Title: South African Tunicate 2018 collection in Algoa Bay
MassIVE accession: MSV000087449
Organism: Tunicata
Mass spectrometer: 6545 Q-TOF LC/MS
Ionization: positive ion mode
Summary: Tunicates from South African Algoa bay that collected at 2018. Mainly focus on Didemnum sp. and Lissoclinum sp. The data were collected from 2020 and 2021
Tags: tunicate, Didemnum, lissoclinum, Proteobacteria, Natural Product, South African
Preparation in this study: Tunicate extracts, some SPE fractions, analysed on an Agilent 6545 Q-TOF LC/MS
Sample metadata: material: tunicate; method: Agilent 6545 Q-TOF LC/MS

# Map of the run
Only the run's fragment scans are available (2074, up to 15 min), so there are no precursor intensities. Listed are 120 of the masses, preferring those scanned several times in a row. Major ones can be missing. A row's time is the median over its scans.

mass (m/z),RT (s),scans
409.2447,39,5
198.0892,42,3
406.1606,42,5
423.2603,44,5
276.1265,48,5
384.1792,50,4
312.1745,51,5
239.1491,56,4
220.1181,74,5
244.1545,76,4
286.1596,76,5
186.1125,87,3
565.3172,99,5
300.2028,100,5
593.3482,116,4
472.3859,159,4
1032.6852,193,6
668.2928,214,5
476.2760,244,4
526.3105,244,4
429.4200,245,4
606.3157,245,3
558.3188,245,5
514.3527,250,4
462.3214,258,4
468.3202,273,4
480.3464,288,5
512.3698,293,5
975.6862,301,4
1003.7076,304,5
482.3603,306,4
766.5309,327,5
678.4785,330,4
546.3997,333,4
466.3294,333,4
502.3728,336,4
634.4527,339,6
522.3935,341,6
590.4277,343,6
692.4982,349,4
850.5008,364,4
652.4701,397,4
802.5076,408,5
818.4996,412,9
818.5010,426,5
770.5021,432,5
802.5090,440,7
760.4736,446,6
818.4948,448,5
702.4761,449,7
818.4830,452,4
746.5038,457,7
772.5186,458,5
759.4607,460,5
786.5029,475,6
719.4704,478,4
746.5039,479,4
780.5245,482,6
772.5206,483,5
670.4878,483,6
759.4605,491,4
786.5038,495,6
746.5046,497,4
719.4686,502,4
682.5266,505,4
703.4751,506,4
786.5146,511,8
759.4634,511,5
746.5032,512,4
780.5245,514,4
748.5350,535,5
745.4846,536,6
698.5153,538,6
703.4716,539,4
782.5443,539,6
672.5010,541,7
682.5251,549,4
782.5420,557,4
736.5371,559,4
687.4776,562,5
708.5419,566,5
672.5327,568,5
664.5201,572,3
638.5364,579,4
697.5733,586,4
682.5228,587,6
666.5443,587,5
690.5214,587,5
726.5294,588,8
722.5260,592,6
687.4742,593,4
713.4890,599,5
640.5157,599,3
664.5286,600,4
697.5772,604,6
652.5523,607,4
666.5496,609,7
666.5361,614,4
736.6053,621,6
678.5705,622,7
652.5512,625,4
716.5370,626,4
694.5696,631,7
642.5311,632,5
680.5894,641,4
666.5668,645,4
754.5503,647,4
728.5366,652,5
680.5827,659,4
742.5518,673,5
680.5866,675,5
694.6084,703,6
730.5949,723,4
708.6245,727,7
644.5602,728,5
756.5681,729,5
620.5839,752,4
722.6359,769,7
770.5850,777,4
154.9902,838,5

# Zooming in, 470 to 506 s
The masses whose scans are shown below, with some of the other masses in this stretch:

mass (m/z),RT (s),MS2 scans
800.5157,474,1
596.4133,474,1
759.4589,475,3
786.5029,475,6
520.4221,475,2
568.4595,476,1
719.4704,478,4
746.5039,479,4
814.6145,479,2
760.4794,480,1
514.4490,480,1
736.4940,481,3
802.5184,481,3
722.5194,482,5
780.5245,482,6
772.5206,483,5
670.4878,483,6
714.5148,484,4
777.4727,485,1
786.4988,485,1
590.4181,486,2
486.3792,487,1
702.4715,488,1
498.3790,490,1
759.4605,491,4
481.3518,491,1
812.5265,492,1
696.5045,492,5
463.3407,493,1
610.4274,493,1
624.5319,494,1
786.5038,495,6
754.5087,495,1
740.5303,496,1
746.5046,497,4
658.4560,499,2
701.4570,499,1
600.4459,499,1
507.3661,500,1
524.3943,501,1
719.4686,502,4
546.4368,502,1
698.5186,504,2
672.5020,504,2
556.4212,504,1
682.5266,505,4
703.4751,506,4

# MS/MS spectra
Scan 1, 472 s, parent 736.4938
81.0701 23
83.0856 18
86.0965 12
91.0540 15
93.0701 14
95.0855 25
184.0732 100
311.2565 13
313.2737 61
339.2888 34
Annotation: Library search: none. Formula candidates: C41H71NO8P+ 0.13. Low-mass fragments fit 95.0855 C7H11+, 93.0701 C7H9+, 91.0540 C7H7+, 83.0856 C6H11+, 81.0701 C6H9+.

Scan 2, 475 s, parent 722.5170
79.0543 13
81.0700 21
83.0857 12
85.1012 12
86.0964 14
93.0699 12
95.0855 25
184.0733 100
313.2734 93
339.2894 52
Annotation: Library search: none. No confident formula. Low-mass fragments fit 95.0855 C7H11+, 86.0964 C5H12N+, 83.0857 C6H11+, 81.0700 C6H9+, 79.0543 C6H7+.

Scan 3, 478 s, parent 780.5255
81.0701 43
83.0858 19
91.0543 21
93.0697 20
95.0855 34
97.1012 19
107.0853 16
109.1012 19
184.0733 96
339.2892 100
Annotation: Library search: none. No confident formula. Low-mass fragments fit 109.1012 C8H13+, 95.0855 C7H11+, 93.0697 C7H9+, 91.0543 C7H7+, 81.0701 C6H9+. Commonly read as 91.0543 (benzyl or tropylium), though other structures fit.

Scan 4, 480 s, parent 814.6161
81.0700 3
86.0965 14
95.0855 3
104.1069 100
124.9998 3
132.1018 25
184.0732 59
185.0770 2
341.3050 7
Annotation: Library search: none. No confident formula. Low-mass fragments fit 104.1069 C5H14NO+, 86.0965 C5H12N+. Commonly read as 104.1069 (choline), though other structures fit.

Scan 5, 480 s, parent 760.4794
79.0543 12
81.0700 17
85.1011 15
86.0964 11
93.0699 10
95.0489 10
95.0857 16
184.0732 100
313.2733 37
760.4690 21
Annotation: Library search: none. No confident formula. Low-mass fragments fit 95.0857 C7H11+, 86.0964 C5H12N+, 85.1011 C6H13+, 81.0700 C6H9+, 79.0543 C6H7+.

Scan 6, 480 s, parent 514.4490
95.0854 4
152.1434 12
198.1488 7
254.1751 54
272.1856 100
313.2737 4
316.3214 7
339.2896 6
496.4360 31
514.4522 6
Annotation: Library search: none. Formula candidates: C30H60NO5+ 0.86. Top candidate: [M+H]+ of C30H59NO5. Low-mass fragments fit 152.1434 C10H18N+.

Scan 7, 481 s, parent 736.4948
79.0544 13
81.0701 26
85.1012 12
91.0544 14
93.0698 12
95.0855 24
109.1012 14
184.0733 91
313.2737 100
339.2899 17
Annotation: Fragments: 339.2899 C21H39O3+, 313.2737 C19H37O3+, 95.0855 C7H11+, 81.0701 C6H9+. Level 4: C41H71NO8P+.

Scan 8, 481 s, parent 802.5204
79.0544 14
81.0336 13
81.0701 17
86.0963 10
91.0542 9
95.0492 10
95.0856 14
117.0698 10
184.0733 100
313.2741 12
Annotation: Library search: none. No confident formula. Low-mass fragments fit 117.0698 C9H9+, 95.0856 C7H11+, 86.0963 C5H12N+, 81.0701 C6H9+, 79.0544 C6H7+.

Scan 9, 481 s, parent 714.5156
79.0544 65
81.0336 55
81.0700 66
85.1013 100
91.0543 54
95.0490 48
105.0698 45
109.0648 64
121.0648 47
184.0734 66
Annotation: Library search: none. No confident formula. Low-mass fragments fit 105.0698 C8H9+, 91.0543 C7H7+, 85.1013 C6H13+, 81.0700 C6H9+, 79.0544 C6H7+. Commonly read as 91.0543 (benzyl or tropylium), though other structures fit.

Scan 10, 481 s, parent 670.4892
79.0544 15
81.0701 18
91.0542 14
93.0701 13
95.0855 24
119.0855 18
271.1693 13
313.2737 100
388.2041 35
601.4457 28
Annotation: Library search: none. No confident formula. Low-mass fragments fit 119.0855 C9H11+, 95.0855 C7H11+, 91.0542 C7H7+, 81.0701 C6H9+, 79.0544 C6H7+.

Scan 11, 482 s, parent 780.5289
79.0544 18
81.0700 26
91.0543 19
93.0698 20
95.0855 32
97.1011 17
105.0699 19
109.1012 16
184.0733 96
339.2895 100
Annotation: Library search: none. No confident formula. Low-mass fragments fit 105.0699 C8H9+, 95.0855 C7H11+, 93.0698 C7H9+, 91.0543 C7H7+, 81.0700 C6H9+. Commonly read as 91.0543 (benzyl or tropylium), though other structures fit.

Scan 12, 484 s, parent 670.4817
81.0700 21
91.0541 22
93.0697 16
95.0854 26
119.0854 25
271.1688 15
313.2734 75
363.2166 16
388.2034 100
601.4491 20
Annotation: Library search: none. Formula candidates: C44H64NO4+ 0.12. Low-mass fragments fit 119.0854 C9H11+, 95.0854 C7H11+, 93.0697 C7H9+, 91.0541 C7H7+, 81.0700 C6H9+. Commonly read as 91.0541 (benzyl or tropylium), though other structures fit.

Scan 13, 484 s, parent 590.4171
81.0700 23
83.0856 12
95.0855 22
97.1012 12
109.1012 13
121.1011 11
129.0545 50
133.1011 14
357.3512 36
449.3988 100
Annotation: Assigned product ions: 449.3988 C29H53O3+, 129.0545 C6H9O3+. Composition C31H61NO7P+; not identified further. Confidence 0.99. Likely class: Glycerophospholipids.

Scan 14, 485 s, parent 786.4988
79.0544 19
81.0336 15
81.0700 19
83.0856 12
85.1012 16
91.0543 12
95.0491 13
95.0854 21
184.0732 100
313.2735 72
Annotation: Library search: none. No confident formula. Low-mass fragments fit 95.0854 C7H11+, 85.1012 C6H13+, 83.0856 C6H11+, 81.0700 C6H9+, 79.0544 C6H7+.

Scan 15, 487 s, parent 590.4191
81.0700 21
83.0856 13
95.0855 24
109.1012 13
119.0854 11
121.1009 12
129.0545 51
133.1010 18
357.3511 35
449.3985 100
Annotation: Assigned ions: 449.3985 C29H53O3+, 357.3511 C26H45+, 133.1010 C10H13+, 129.0545 C6H9O3+, 95.0855 C7H11+, 81.0700 C6H9+. Composition C31H61NO7P+; not identified further. Confidence 0.99. Likely class: Glycerophospholipids.

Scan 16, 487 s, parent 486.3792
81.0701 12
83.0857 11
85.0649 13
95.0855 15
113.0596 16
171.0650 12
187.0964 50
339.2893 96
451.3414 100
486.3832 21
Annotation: Fragments: 451.3414 C27H47O5+, 339.2893 C21H39O3+, 187.0964 C9H15O4+, 113.0596 C6H9O2+. Tentative composition C27H52NO6+.

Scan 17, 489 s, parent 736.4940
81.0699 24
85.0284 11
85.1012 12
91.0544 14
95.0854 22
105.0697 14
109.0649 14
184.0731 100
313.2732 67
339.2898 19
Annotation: Fragments: 339.2898 C21H39O3+, 313.2732 C19H37O3+, 95.0854 C7H11+, 81.0699 C6H9+. The ion is best explained as C41H71NO8P+.

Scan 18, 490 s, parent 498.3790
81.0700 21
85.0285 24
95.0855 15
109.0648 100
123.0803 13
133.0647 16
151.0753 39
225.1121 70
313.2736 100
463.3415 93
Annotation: Fragments: 313.2736 C19H37O3+, 109.0648 C7H9O+. Tentative composition C28H52NO6+.

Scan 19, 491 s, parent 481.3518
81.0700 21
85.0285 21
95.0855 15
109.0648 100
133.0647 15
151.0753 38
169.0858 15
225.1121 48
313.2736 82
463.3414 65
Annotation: Fragment formulas: 463.3414 C28H47O5+, 313.2736 C19H37O3+, 225.1121 C12H17O4+, 151.0753 C9H11O2+, 109.0648 C7H9O+, 81.0700 C6H9+. Tentative composition C28H49O6+. Confidence 0.86.

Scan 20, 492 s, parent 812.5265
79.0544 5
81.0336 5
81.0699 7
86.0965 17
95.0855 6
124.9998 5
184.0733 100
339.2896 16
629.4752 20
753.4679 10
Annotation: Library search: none. No confident formula. Low-mass fragments fit 95.0855 C7H11+, 86.0965 C5H12N+, 81.0699 C6H9+.

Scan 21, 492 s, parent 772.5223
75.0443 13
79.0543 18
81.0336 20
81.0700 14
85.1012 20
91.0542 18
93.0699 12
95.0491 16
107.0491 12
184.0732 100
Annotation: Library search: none. No confident formula. Low-mass fragments fit 91.0542 C7H7+, 85.1012 C6H13+, 81.0700 C6H9+, 79.0543 C6H7+, 75.0443 C3H7O2+. Commonly read as 91.0542 (benzyl or tropylium), though other structures fit.

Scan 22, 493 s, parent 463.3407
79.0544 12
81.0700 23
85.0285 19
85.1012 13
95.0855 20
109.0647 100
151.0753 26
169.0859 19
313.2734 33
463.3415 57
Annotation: Tentative composition C28H47O5+. Another ion of the same compound would help confirm this. Confidence 0.82.

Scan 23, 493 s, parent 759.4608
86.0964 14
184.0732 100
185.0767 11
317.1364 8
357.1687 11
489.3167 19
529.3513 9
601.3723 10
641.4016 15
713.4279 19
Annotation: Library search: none. No confident formula. Low-mass fragments fit 86.0964 C5H12N+.

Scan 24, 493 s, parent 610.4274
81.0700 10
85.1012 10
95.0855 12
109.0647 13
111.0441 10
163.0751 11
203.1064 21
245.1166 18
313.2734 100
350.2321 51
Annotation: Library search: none. Formula candidates: C34H60NO8+ 0.16. Low-mass fragments fit 95.0855 C7H11+, 85.1012 C6H13+, 81.0700 C6H9+.

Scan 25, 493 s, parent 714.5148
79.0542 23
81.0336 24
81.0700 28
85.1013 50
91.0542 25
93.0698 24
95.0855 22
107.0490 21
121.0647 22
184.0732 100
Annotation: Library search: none. No confident formula. Low-mass fragments fit 93.0698 C7H9+, 91.0542 C7H7+, 85.1013 C6H13+, 81.0700 C6H9+, 79.0542 C6H7+. Commonly read as 91.0542 (benzyl or tropylium), though other structures fit.

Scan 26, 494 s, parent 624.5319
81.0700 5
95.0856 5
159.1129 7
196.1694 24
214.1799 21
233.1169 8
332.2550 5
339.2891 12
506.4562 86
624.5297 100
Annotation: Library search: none. Formula candidates: C36H70N3O5+ 0.26. Low-mass fragments fit 95.0856 C7H11+, 81.0700 C6H9+.

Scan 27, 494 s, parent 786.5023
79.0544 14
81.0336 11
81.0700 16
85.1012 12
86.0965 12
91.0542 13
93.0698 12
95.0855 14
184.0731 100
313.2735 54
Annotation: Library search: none. No confident formula. Low-mass fragments fit 95.0855 C7H11+, 91.0542 C7H7+, 85.1012 C6H13+, 81.0700 C6H9+, 79.0544 C6H7+.

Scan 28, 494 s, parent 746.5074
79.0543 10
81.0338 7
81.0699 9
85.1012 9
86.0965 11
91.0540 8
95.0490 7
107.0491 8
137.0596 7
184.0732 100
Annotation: Fragment formulas: 86.0965 C5H12N+, 85.1012 C6H13+, 81.0699 C6H9+, 79.0543 C6H7+. Level 4: C43H73NO7P+.

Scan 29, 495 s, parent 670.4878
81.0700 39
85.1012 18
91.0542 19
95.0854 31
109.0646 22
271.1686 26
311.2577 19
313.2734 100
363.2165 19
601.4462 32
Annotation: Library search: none. Formula candidates: C37H68NO9+ 0.40. Low-mass fragments fit 95.0854 C7H11+, 91.0542 C7H7+, 85.1012 C6H13+, 81.0700 C6H9+. Commonly read as 91.0542 (benzyl or tropylium), though other structures fit.

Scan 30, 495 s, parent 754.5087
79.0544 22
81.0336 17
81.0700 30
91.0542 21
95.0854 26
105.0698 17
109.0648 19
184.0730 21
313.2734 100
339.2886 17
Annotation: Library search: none. Formula candidates: C41H72NO11+ 0.20. Low-mass fragments fit 105.0698 C8H9+, 95.0854 C7H11+, 91.0542 C7H7+, 81.0700 C6H9+, 79.0544 C6H7+. Commonly read as 91.0542 (benzyl or tropylium), though other structures fit.

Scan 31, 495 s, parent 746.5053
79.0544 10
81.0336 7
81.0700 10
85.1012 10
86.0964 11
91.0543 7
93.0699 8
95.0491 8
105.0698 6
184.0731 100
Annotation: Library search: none. No confident formula. Low-mass fragments fit 93.0699 C7H9+, 86.0964 C5H12N+, 85.1012 C6H13+, 81.0700 C6H9+, 79.0544 C6H7+.

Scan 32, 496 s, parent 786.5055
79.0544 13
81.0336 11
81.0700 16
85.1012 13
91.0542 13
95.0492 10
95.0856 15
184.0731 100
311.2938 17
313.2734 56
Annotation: Peaks explained: 313.2734 C19H37O3+, 311.2938 C20H39O2+, 95.0856 C7H11+, 91.0542 C7H7+, 81.0700 C6H9+, 79.0544 C6H7+. Tentative composition C45H73NO8P+. Confidence 0.50.

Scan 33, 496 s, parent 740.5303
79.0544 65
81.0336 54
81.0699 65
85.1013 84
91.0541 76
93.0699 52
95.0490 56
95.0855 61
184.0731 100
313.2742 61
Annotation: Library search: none. No confident formula. Low-mass fragments fit 95.0855 C7H11+, 91.0541 C7H7+, 85.1013 C6H13+, 81.0699 C6H9+, 79.0544 C6H7+. Commonly read as 91.0541 (benzyl or tropylium), though other structures fit.

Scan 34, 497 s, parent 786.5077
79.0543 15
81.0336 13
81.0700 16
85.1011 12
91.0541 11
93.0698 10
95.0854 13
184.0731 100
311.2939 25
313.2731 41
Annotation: Peaks explained: 313.2731 C19H37O3+, 311.2939 C20H39O2+. Tentative composition C45H73NO8P+. Confidence 0.50.

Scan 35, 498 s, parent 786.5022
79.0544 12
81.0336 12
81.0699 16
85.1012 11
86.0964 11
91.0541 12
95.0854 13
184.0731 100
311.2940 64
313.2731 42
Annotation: Peaks explained: 313.2731 C19H37O3+, 311.2940 C20H39O2+. Tentative composition C45H73NO8P+. Confidence 0.50.

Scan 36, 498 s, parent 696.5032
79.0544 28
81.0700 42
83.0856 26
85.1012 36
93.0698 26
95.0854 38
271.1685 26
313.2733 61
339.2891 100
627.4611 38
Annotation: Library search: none. Formula candidates: C39H70NO9+ 0.42. Low-mass fragments fit 95.0854 C7H11+, 85.1012 C6H13+, 83.0856 C6H11+, 81.0700 C6H9+, 79.0544 C6H7+.

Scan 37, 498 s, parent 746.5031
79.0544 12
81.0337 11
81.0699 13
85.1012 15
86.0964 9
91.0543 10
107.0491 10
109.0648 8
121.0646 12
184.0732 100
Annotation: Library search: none. No confident formula. Low-mass fragments fit 91.0543 C7H7+, 85.1012 C6H13+, 81.0699 C6H9+, 81.0337 C5H5O+, 79.0544 C6H7+.

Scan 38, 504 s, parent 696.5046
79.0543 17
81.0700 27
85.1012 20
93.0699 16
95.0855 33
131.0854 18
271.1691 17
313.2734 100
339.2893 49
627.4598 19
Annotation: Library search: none. Formula candidates: C39H70NO9+ 0.43. Low-mass fragments fit 131.0854 C10H11+, 95.0855 C7H11+, 85.1012 C6H13+, 81.0700 C6H9+, 79.0543 C6H7+.

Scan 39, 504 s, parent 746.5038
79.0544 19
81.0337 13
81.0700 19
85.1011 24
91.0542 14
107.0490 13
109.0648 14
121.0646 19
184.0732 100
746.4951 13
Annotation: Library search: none. No confident formula. Low-mass fragments fit 91.0542 C7H7+, 85.1011 C6H13+, 81.0700 C6H9+, 81.0337 C5H5O+, 79.0544 C6H7+.

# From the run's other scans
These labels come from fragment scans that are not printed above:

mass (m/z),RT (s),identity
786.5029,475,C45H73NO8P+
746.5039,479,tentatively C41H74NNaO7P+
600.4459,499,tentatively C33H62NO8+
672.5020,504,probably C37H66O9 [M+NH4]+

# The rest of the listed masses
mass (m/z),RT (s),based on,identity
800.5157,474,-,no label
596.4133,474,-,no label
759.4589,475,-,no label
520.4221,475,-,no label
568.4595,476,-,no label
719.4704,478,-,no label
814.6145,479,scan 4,no label
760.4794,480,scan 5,no label
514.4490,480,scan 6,no label
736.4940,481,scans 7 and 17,C41H71NO8P+
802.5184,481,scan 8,no label
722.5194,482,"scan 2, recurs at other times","no label (perhaps background, or a peak's tail)"
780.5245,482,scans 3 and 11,no label
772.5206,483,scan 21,no label
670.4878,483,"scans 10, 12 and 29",no label
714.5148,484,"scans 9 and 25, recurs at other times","no label (perhaps background, or a peak's tail)"
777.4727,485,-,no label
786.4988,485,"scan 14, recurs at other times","no label (perhaps background, or a peak's tail)"
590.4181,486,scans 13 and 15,C31H61NO7P+
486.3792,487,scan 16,tentatively C27H52NO6+
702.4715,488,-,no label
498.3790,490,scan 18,tentatively C28H52NO6+
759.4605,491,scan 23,no label
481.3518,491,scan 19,tentatively C28H49O6+
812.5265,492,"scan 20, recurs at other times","no label (perhaps background, or a peak's tail)"
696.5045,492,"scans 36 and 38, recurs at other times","no label (perhaps background, or a peak's tail)"
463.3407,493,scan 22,tentatively C28H47O5+
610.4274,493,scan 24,no label
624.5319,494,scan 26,no label
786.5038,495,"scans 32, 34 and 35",tentatively C45H73NO8P+
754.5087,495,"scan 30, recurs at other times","no label (perhaps background, or a peak's tail)"
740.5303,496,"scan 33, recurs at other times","no label (perhaps background, or a peak's tail)"
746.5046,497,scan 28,C43H73NO7P+
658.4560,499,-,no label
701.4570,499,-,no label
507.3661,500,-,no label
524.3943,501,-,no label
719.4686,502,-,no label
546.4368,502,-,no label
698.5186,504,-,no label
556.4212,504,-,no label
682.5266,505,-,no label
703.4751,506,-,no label